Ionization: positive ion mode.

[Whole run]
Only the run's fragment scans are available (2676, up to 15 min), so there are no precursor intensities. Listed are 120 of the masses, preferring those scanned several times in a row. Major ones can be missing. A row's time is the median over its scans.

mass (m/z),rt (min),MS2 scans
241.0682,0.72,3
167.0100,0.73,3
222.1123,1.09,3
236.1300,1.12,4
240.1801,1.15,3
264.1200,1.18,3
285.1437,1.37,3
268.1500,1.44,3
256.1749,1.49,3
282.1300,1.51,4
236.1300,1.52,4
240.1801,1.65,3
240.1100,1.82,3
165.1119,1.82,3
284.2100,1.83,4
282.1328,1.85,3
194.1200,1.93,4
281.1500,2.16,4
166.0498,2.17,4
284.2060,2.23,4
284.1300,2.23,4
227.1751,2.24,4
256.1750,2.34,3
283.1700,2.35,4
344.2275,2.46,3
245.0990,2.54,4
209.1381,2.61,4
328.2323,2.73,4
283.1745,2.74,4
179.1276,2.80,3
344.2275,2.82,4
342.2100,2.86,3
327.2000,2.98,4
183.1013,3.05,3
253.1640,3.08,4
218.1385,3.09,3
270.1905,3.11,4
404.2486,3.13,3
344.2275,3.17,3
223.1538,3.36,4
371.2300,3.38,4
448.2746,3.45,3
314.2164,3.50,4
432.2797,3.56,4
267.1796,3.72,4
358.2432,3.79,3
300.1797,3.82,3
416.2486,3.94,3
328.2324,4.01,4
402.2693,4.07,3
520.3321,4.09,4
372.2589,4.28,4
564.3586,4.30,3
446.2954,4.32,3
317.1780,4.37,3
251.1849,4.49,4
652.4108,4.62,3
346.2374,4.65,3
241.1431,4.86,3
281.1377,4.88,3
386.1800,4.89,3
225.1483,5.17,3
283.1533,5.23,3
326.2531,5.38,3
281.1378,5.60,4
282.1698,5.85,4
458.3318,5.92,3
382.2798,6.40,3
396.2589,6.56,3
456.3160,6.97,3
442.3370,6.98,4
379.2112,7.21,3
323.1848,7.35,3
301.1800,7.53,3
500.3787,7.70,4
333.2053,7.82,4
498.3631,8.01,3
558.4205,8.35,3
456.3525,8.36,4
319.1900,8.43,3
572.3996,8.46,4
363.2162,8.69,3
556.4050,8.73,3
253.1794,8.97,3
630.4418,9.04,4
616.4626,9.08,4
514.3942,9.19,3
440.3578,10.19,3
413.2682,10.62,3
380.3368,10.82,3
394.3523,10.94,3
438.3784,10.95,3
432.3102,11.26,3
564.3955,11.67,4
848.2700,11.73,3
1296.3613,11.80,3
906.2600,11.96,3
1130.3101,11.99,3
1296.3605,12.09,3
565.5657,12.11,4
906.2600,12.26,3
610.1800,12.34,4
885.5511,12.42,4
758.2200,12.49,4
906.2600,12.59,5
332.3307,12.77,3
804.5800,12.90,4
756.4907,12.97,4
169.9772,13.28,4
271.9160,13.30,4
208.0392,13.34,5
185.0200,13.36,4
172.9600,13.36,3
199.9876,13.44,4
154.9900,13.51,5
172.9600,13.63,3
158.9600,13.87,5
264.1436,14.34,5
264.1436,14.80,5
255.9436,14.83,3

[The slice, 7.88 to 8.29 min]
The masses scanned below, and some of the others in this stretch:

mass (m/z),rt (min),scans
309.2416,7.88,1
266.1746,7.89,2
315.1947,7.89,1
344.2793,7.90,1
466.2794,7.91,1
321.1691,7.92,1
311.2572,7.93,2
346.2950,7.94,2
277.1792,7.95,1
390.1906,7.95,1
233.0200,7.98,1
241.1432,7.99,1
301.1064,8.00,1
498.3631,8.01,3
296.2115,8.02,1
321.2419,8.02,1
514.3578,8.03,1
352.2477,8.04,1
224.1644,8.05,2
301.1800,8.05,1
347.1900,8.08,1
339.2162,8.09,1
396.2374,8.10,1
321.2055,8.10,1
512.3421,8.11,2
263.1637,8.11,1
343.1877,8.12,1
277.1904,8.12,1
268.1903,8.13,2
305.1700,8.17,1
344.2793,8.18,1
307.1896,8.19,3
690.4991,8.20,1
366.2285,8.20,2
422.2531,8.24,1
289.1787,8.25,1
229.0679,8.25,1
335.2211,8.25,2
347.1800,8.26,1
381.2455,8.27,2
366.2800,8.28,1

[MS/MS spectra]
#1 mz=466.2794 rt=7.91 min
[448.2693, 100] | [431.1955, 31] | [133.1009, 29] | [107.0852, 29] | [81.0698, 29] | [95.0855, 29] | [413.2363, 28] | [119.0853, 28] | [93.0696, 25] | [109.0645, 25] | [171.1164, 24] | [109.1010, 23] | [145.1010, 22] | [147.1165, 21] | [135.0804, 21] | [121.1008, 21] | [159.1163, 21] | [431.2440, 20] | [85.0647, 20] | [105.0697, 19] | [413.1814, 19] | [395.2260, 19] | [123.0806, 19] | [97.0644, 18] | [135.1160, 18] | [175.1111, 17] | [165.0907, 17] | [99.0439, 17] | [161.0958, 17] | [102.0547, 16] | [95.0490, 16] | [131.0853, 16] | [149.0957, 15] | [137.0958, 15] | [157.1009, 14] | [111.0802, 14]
Precursor loses H2O to 448.2693. By mass alone: 171.1164 C13H15+, 165.0907 C10H13O2+, 157.1009 C12H13+, 149.0957 C10H13O+, 147.1165 C11H15+, 137.0958 C9H13O+, 135.0804 C9H11O+, 131.0853 C10H11+, 123.0806 C8H11O+, 119.0853 C9H11+, 111.0802 C7H11O+, 109.1010 C8H13+, 109.0645 C7H9O+, 107.0852 C8H11+, 105.0697 C8H9+, 102.0547 C4H8NO2+, 99.0439 C5H7O2+, 97.0644 C6H9O+, 95.0855 C7H11+, 95.0490 C6H7O+, 93.0696 C7H9+, 85.0647 C5H9O+, 81.0698 C6H9+. No confident formula. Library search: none.

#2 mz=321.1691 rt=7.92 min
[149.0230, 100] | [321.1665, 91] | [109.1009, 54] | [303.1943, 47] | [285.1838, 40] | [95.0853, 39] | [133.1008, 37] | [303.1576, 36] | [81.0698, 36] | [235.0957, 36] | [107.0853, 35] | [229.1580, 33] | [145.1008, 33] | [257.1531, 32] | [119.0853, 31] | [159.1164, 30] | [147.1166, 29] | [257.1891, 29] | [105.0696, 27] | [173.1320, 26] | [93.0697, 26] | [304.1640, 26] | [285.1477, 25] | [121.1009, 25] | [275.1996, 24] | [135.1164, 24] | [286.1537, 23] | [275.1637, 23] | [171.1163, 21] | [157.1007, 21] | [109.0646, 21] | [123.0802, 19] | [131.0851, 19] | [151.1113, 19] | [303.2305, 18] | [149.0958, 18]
Precursor loses H2O to 303.1576, 2 H2O to 285.1477, CH2O2 to 275.1637, CH2O2 + H2O to 257.1531. By mass alone: 173.1320 C13H17+, 171.1163 C13H15+, 157.1007 C12H13+, 151.1113 C10H15O+, 149.0958 C10H13O+, 147.1166 C11H15+, 135.1164 C10H15+, 131.0851 C10H11+, 123.0802 C8H11O+, 119.0853 C9H11+, 109.1009 C8H13+, 109.0646 C7H9O+, 107.0853 C8H11+, 105.0696 C8H9+, 95.0853 C7H11+, 93.0697 C7H9+, 81.0698 C6H9+. No confident formula. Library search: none.

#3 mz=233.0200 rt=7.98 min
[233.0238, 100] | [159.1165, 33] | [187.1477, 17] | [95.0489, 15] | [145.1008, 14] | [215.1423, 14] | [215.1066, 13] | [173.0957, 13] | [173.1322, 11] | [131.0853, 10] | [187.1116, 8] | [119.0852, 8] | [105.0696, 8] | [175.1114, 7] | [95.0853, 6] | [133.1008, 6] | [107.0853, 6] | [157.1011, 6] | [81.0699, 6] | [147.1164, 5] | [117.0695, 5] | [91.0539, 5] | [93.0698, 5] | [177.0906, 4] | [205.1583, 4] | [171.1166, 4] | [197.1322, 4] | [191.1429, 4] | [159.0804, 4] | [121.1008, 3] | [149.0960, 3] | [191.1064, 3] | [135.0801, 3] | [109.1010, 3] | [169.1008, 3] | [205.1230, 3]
By mass alone: 95.0489 C6H7O+, 93.0698 C7H9+, 91.0539 C7H7+, 81.0699 C6H9+. No confident formula. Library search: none.

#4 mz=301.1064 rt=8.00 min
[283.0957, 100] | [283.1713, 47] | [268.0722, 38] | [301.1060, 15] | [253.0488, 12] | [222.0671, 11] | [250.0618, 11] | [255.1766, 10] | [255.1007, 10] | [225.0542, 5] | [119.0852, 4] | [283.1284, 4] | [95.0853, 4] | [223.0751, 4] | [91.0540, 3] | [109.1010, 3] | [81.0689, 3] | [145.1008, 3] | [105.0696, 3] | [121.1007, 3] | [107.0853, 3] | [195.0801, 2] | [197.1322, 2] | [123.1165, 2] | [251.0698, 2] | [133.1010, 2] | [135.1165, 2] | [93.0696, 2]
Ion C17H17O5+, likely [M+H]+ of C17H16O5; structure open.
Peak assignments: 95.0853: C7H11+; 119.0852: C9H11+; 222.0671: C15H10O2+•; 225.0542: C14H9O3+ (loss of C3H8O2); 250.0618: C16H10O3+•; 253.0488: C15H9O4+; 255.1007: C16H15O3+ (loss of CH2O2); 268.0722: C16H12O4+•; 283.0957: C17H15O4+ (loss of H2O); 301.1060: C17H17O5+ precursor

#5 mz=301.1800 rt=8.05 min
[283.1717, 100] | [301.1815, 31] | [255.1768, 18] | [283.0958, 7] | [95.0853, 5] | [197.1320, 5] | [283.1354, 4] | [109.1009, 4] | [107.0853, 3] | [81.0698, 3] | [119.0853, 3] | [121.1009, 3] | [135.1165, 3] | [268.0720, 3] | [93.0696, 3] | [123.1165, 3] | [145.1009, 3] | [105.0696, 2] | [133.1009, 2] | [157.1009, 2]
Ion formula C19H25O3+; adduct and structure open. Possibly formed in the source.

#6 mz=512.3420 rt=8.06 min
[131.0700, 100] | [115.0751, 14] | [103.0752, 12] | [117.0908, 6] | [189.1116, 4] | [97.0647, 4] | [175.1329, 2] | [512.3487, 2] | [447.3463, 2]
Best ion formula, uncertain: C24H50NO10+.
Peak assignments: 103.0752: C5H11O2+; 115.0751: C6H11O2+; 117.0908: C6H13O2+; 131.0700: C6H11O3+; 189.1116: C9H17O4+

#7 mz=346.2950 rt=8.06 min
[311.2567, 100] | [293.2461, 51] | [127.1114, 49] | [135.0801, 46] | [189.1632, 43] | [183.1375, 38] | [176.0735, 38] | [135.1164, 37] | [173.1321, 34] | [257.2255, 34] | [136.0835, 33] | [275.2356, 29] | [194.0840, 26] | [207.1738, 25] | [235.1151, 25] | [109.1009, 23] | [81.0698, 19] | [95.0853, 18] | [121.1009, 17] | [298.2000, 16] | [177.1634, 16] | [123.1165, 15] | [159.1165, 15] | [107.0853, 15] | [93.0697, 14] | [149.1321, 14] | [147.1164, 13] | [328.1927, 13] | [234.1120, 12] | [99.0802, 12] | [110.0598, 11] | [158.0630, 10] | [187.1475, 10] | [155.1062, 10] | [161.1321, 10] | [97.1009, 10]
Precursor loses H2O + NH3 to 311.2567. Formula candidates: C19H40NO4+, score 0.59. Under C19H40NO4+: assigned product ions: 311.2567 C19H35O3+, 293.2461 C19H33O2+, 275.2356 C19H31O+, 257.2255 C19H29+, 189.1632 C14H21+, 187.1475 C14H19+, 183.1375 C11H19O2+, 177.1634 C13H21+, 173.1321 C13H17+, 161.1321 C12H17+, 155.1062 C9H15O2+, 149.1321 C11H17+, 147.1164 C11H15+, 135.1164 C10H15+, 135.0801 C9H11O+, 127.1114 C8H15O+, 123.1165 C9H15+, 109.1009 C8H13+, 107.0853 C8H11+, 99.0802 C6H11O+, 97.1009 C7H13+, 95.0853 C7H11+, 93.0697 C7H9+, 81.0698 C6H9+. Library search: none.

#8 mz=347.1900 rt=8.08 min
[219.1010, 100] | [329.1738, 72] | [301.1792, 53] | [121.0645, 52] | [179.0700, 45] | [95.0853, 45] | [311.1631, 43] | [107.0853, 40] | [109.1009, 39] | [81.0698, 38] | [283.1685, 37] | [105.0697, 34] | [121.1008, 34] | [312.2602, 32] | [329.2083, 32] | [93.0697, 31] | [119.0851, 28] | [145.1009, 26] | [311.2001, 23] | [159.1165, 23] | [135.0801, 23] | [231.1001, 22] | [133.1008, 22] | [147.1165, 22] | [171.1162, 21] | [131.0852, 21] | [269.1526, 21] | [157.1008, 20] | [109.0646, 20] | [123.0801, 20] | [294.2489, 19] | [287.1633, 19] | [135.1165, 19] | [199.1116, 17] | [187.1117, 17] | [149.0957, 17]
By mass alone: 157.1008 C12H13+, 149.0957 C10H13O+, 147.1165 C11H15+, 135.1165 C10H15+, 135.0801 C9H11O+, 131.0852 C10H11+, 123.0801 C8H11O+, 121.0645 C8H9O+, 119.0851 C9H11+, 109.1009 C8H13+, 109.0646 C7H9O+, 107.0853 C8H11+, 105.0697 C8H9+, 95.0853 C7H11+, 93.0697 C7H9+, 81.0698 C6H9+. No confident formula. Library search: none.

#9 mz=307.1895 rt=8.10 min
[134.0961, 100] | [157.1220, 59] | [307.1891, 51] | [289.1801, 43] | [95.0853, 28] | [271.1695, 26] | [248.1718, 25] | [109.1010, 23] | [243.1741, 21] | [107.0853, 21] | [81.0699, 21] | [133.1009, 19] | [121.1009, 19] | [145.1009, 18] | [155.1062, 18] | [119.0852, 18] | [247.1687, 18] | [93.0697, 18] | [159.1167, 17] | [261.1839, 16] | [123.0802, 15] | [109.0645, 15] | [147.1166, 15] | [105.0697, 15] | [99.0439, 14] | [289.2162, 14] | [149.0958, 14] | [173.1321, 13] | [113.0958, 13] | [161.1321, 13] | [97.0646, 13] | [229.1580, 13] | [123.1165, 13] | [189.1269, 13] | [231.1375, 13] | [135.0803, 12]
Ion formula C18H27O4+; adduct and structure open.
Peak assignments: 81.0699: C6H9+; 93.0697: C7H9+; 95.0853: C7H11+; 97.0646: C6H9O+; 99.0439: C5H7O2+; 105.0697: C8H9+; 107.0853: C8H11+; 109.0645: C7H9O+; 109.1010: C8H13+; 113.0958: C7H13O+; 119.0852: C9H11+; 123.0802: C8H11O+; 123.1165: C9H15+; 135.0803: C9H11O+; 147.1166: C11H15+; 149.0958: C10H13O+; 155.1062: C9H15O2+; 157.1220: C9H17O2+; 161.1321: C12H17+; 173.1321: C13H17+; 189.1269: C13H17O+; 229.1580: C16H21O+ (loss of C2H6O3); 231.1375: C15H19O2+ (loss of C3H8O2); 243.1741: C17H23O+ (loss of CH2O2 + H2O); 247.1687: C16H23O2+ (loss of C2H4O2); 261.1839: C17H25O2+ (loss of CH2O2); 271.1695: C18H23O2+ (loss of 2 H2O); 289.1801: C18H25O3+ (loss of H2O); 307.1891: C18H27O4+ precursor

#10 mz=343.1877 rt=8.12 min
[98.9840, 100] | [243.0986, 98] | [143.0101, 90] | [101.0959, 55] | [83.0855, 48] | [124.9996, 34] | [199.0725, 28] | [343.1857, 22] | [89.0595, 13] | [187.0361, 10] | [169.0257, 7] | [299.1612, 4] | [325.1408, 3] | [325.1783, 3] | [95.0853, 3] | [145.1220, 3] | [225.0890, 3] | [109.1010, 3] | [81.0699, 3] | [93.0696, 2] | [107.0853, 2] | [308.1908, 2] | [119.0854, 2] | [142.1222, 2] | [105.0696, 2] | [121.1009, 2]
Tentatively bis(2-butoxyethyl) 2-hydroxyethyl phosphate, CCCCOCCOP(=O)(OCCO)OCCOCCCC (C14H31O7P, [M+H]+). Class: Organic phosphoric acids and derivatives.
Chance of each structure for C14H31O7P [M+H]+: bis(2-butoxyethyl) 2-hydroxyethyl phosphate, CCCCOCCOP(=O)(OCCO)OCCOCCCC 0.63; CCCCOCCOCCOP(=O)(O)OCCOCCCC (in silico) 0.05; other 0.32
Peak assignments: 83.0855: C6H11+; 89.0595: C4H9O2+; 98.9840: H4O4P+; 101.0959: C6H13O+; 124.9996: C2H6O4P+; 143.0101: C2H8O5P+; 169.0257: C4H10O5P+; 187.0361: C4H12O6P+; 199.0725: C6H16O5P+; 243.0986: C8H20O6P+; 299.1612: C12H28O6P+ (loss of C2H4O); 343.1857: C14H32O7P+ precursor

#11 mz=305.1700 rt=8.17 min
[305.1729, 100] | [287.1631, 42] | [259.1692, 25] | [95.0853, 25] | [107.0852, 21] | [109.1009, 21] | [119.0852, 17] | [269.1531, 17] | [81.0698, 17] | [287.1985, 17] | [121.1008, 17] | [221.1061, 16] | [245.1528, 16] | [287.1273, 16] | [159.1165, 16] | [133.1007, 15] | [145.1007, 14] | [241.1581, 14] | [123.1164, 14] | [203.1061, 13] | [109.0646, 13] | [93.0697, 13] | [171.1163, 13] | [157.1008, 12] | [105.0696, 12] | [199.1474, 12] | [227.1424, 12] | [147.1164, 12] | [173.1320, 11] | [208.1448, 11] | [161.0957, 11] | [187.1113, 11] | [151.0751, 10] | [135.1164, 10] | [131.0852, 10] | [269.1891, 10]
By mass alone: 147.1164 C11H15+, 135.1164 C10H15+, 123.1164 C9H15+, 109.1009 C8H13+, 109.0646 C7H9O+, 107.0852 C8H11+, 105.0696 C8H9+, 95.0853 C7H11+, 93.0697 C7H9+, 81.0698 C6H9+. No confident formula. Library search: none.

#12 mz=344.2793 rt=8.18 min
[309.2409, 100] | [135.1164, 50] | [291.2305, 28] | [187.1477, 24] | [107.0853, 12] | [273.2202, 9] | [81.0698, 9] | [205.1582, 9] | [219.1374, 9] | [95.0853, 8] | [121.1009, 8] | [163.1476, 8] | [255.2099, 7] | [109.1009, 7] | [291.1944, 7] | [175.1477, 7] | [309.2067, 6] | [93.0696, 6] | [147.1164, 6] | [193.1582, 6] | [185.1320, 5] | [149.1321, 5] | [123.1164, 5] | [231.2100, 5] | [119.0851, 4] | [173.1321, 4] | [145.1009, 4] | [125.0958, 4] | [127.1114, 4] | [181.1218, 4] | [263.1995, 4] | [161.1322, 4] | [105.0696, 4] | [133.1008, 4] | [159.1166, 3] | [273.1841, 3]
Ion C19H38NO4+, likely [M+NH4]+ of C19H34O4; structure open.
Peak assignments: 81.0698: C6H9+; 93.0696: C7H9+; 95.0853: C7H11+; 107.0853: C8H11+; 109.1009: C8H13+; 119.0851: C9H11+; 123.1164: C9H15+; 125.0958: C8H13O+; 135.1164: C10H15+; 147.1164: C11H15+; 149.1321: C11H17+; 163.1476: C12H19+; 173.1321: C13H17+; 175.1477: C13H19+; 185.1320: C14H17+; 187.1477: C14H19+; 231.2100: C17H27+; 255.2099: C19H27+; 273.2202: C19H29O+; 291.2305: C19H31O2+ (loss of 2 H2O + NH3); 309.2409: C19H33O3+ (loss of H2O + NH3)

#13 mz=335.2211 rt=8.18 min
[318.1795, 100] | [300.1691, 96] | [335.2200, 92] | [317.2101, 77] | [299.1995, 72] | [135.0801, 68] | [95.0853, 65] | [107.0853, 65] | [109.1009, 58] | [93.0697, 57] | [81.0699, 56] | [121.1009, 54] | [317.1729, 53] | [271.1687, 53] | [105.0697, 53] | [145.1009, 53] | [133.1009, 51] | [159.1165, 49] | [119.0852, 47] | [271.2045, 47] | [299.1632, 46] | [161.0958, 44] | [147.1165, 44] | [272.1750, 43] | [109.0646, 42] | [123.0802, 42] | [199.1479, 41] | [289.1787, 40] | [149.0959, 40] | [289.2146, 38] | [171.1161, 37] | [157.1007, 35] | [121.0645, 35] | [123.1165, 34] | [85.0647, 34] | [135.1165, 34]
Ion C20H31O4+, likely [M+H]+ of C20H30O4; structure open.
Peak assignments: 81.0699: C6H9+; 85.0647: C5H9O+; 93.0697: C7H9+; 95.0853: C7H11+; 105.0697: C8H9+; 107.0853: C8H11+; 109.0646: C7H9O+; 109.1009: C8H13+; 119.0852: C9H11+; 121.0645: C8H9O+; 123.0802: C8H11O+; 123.1165: C9H15+; 135.0801: C9H11O+; 135.1165: C10H15+; 147.1165: C11H15+; 149.0959: C10H13O+; 157.1007: C12H13+; 161.0958: C11H13O+; 171.1161: C13H15+; 199.1479: C15H19+; 271.1687: C18H23O2+; 271.2045: C19H27O+ (loss of CH2O2 + H2O); 289.1787: C18H25O3+ (loss of C2H6O); 289.2146: C19H29O2+ (loss of CH2O2); 299.1995: C20H27O2+ (loss of 2 H2O); 317.2101: C20H29O3+ (loss of H2O); 335.2200: C20H31O4+ precursor

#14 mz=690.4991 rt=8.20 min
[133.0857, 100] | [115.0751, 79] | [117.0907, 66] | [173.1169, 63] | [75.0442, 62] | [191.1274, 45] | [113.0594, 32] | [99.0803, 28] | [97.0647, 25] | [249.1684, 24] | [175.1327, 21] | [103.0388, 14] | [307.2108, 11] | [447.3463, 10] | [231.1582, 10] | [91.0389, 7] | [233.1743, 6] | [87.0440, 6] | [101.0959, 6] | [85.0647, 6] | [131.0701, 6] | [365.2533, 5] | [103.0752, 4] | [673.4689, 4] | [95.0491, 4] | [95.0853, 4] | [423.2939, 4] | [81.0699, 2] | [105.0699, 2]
Ion C33H72NO13+, likely [M+NH4]+ of C33H68O13; structure open.
Peak assignments: 75.0442: C3H7O2+; 85.0647: C5H9O+; 87.0440: C4H7O2+; 91.0389: C3H7O3+; 97.0647: C6H9O+; 99.0803: C6H11O+; 101.0959: C6H13O+; 103.0388: C4H7O3+; 103.0752: C5H11O2+; 113.0594: C6H9O2+; 115.0751: C6H11O2+; 117.0907: C6H13O2+; 131.0701: C6H11O3+; 173.1169: C9H17O3+; 175.1327: C9H19O3+; 191.1274: C9H19O4+; 231.1582: C12H23O4+; 233.1743: C12H25O4+; 249.1684: C12H25O5+; 307.2108: C15H31O6+; 365.2533: C18H37O7+

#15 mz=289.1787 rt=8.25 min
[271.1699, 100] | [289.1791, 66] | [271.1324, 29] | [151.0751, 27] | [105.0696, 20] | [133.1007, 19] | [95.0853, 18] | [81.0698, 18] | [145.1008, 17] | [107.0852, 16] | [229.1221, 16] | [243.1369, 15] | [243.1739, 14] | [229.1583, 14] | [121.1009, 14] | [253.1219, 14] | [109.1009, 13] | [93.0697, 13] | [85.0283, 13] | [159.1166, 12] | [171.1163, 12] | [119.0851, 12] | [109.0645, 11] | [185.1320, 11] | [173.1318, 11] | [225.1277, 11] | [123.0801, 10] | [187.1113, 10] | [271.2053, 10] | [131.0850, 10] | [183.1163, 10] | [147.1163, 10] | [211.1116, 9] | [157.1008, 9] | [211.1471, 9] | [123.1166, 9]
Best ion formula, uncertain: C18H25O3+.
Peak assignments: 81.0698: C6H9+; 85.0283: C4H5O2+; 93.0697: C7H9+; 95.0853: C7H11+; 105.0696: C8H9+; 107.0852: C8H11+; 109.0645: C7H9O+; 109.1009: C8H13+; 119.0851: C9H11+; 123.0801: C8H11O+; 123.1166: C9H15+; 131.0850: C10H11+; 147.1163: C11H15+; 151.0751: C9H11O2+; 157.1008: C12H13+; 171.1163: C13H15+; 173.1318: C13H17+; 183.1163: C14H15+; 185.1320: C14H17+; 187.1113: C13H15O+; 211.1116: C15H15O+; 211.1471: C16H19+ (loss of C2H6O3); 225.1277: C16H17O+; 229.1221: C15H17O2+ (loss of C3H8O); 229.1583: C16H21O+ (loss of C2H4O2); 243.1369: C16H19O2+ (loss of C2H6O); 243.1739: C17H23O+ (loss of CH2O2); 289.1791: C18H25O3+ precursor

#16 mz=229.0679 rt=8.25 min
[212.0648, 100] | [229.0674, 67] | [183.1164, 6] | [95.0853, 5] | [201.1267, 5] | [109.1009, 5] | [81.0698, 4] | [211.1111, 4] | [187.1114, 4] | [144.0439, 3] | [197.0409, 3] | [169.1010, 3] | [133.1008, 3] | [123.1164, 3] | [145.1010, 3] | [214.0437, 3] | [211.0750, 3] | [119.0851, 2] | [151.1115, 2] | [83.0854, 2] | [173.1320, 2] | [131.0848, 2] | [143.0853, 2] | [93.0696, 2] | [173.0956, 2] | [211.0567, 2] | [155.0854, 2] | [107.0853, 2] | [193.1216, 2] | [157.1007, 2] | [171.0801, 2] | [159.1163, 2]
Ion C14H13OS+, likely [M+H]+ of C14H12OS; structure open.
Chance of each structure for C14H12OS [M+H]+: 2,8-dimethyldibenzothiophene 5-oxide, Cc1ccc2c(c1)-c1cc(C)ccc1S2=O 0.16; 2-methyl-9H-thioxanthene 10-oxide, Cc1ccc2c(c1)Cc1ccccc1S2=O 0.05; 2-methylsulfinyl-9H-fluorene, CS(=O)c1ccc2c(c1)Cc1ccccc1-2 0.03; 3,7-dimethyldibenzothiophene 5-oxide, Cc1ccc2c(c1)S(=O)c1cc(C)ccc1-2 0.03; other 0.73
Peak assignments: 81.0698: C6H9+; 212.0648: C14H12S+•; 229.0674: C14H13OS+ precursor

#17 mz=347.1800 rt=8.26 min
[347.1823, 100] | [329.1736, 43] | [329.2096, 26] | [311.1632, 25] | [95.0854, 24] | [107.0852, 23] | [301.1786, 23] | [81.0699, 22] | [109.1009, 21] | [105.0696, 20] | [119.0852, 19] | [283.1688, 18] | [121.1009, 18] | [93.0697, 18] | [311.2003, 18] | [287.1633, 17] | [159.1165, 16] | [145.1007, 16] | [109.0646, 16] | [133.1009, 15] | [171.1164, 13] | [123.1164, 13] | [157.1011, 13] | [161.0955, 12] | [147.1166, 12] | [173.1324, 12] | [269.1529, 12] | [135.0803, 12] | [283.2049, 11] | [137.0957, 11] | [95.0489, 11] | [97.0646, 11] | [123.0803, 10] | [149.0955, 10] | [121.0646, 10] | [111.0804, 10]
Best ion formula, uncertain: C18H28NaO5+.
Peak assignments: 81.0699: C6H9+; 93.0697: C7H9+; 95.0489: C6H7O+; 95.0854: C7H11+; 97.0646: C6H9O+; 105.0696: C8H9+; 107.0852: C8H11+; 109.0646: C7H9O+; 109.1009: C8H13+; 111.0804: C7H11O+; 119.0852: C9H11+; 121.0646: C8H9O+; 123.0803: C8H11O+; 123.1164: C9H15+; 135.0803: C9H11O+; 137.0957: C9H13O+; 147.1166: C11H15+; 149.0955: C10H13O+; 157.1011: C12H13+; 161.0955: C11H13O+; 171.1164: C13H15+; 173.1324: C13H17+; 269.1529: C18H21O2+; 287.1633: C18H23O3+; 347.1823: C18H28NaO5+ precursor

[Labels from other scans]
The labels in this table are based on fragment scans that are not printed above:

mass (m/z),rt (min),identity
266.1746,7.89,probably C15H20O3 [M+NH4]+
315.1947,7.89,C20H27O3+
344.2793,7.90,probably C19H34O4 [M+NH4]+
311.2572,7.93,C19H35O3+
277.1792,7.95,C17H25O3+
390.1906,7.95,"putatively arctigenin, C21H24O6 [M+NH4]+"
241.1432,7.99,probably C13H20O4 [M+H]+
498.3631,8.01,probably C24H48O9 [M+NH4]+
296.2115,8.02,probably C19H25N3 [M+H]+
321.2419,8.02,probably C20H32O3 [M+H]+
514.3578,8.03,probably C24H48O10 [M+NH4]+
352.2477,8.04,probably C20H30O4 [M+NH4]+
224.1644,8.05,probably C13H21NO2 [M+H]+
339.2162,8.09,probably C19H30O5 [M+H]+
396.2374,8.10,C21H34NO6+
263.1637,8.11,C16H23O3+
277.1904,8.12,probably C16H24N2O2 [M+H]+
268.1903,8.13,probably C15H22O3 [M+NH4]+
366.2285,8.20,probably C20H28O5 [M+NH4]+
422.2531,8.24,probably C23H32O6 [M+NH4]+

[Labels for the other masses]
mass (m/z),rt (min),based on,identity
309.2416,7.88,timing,probably [M+H-H2O]+ of the molecule that gives 344.2793 (C19H34O4)
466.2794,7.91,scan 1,unknown
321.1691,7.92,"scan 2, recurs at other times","unknown (perhaps background, or a peak's tail)"
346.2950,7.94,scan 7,unknown
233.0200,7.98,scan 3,unknown
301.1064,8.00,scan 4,probably C17H16O5 [M+H]+
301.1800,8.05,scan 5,probably C19H25O3+
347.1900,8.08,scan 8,unknown
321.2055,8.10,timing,probably [M+H-H2O]+ of the molecule that gives 339.2162 (C19H30O5)
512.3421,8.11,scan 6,tentatively C24H50NO10+
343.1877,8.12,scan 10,"tentatively bis(2-butoxyethyl) 2-hydroxyethyl phosphate, C14H31O7P [M+H]+, usually a lab contaminant"
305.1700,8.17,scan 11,unknown
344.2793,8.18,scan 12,probably C19H34O4 [M+NH4]+
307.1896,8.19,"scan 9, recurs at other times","C18H27O4+ (perhaps background, or a peak's tail)"
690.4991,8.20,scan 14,probably C33H68O13 [M+NH4]+
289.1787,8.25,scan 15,tentatively C18H25O3+
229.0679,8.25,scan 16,probably C14H12OS [M+H]+
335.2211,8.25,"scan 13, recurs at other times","probably C20H30O4 [M+H]+ (perhaps background, or a peak's tail)"
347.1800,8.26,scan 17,tentatively C18H28NaO5+
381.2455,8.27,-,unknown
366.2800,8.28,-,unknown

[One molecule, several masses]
- At 7.90 min, 2 masses probably come from one molecule, C19H34O4: 344.2793 [M+NH4]+ and 309.2416 [M+H-H2O]+.
- At 8.09 min, 2 masses probably come from one molecule, C19H30O5: 339.2162 [M+H]+ and 321.2055 [M+H-H2O]+.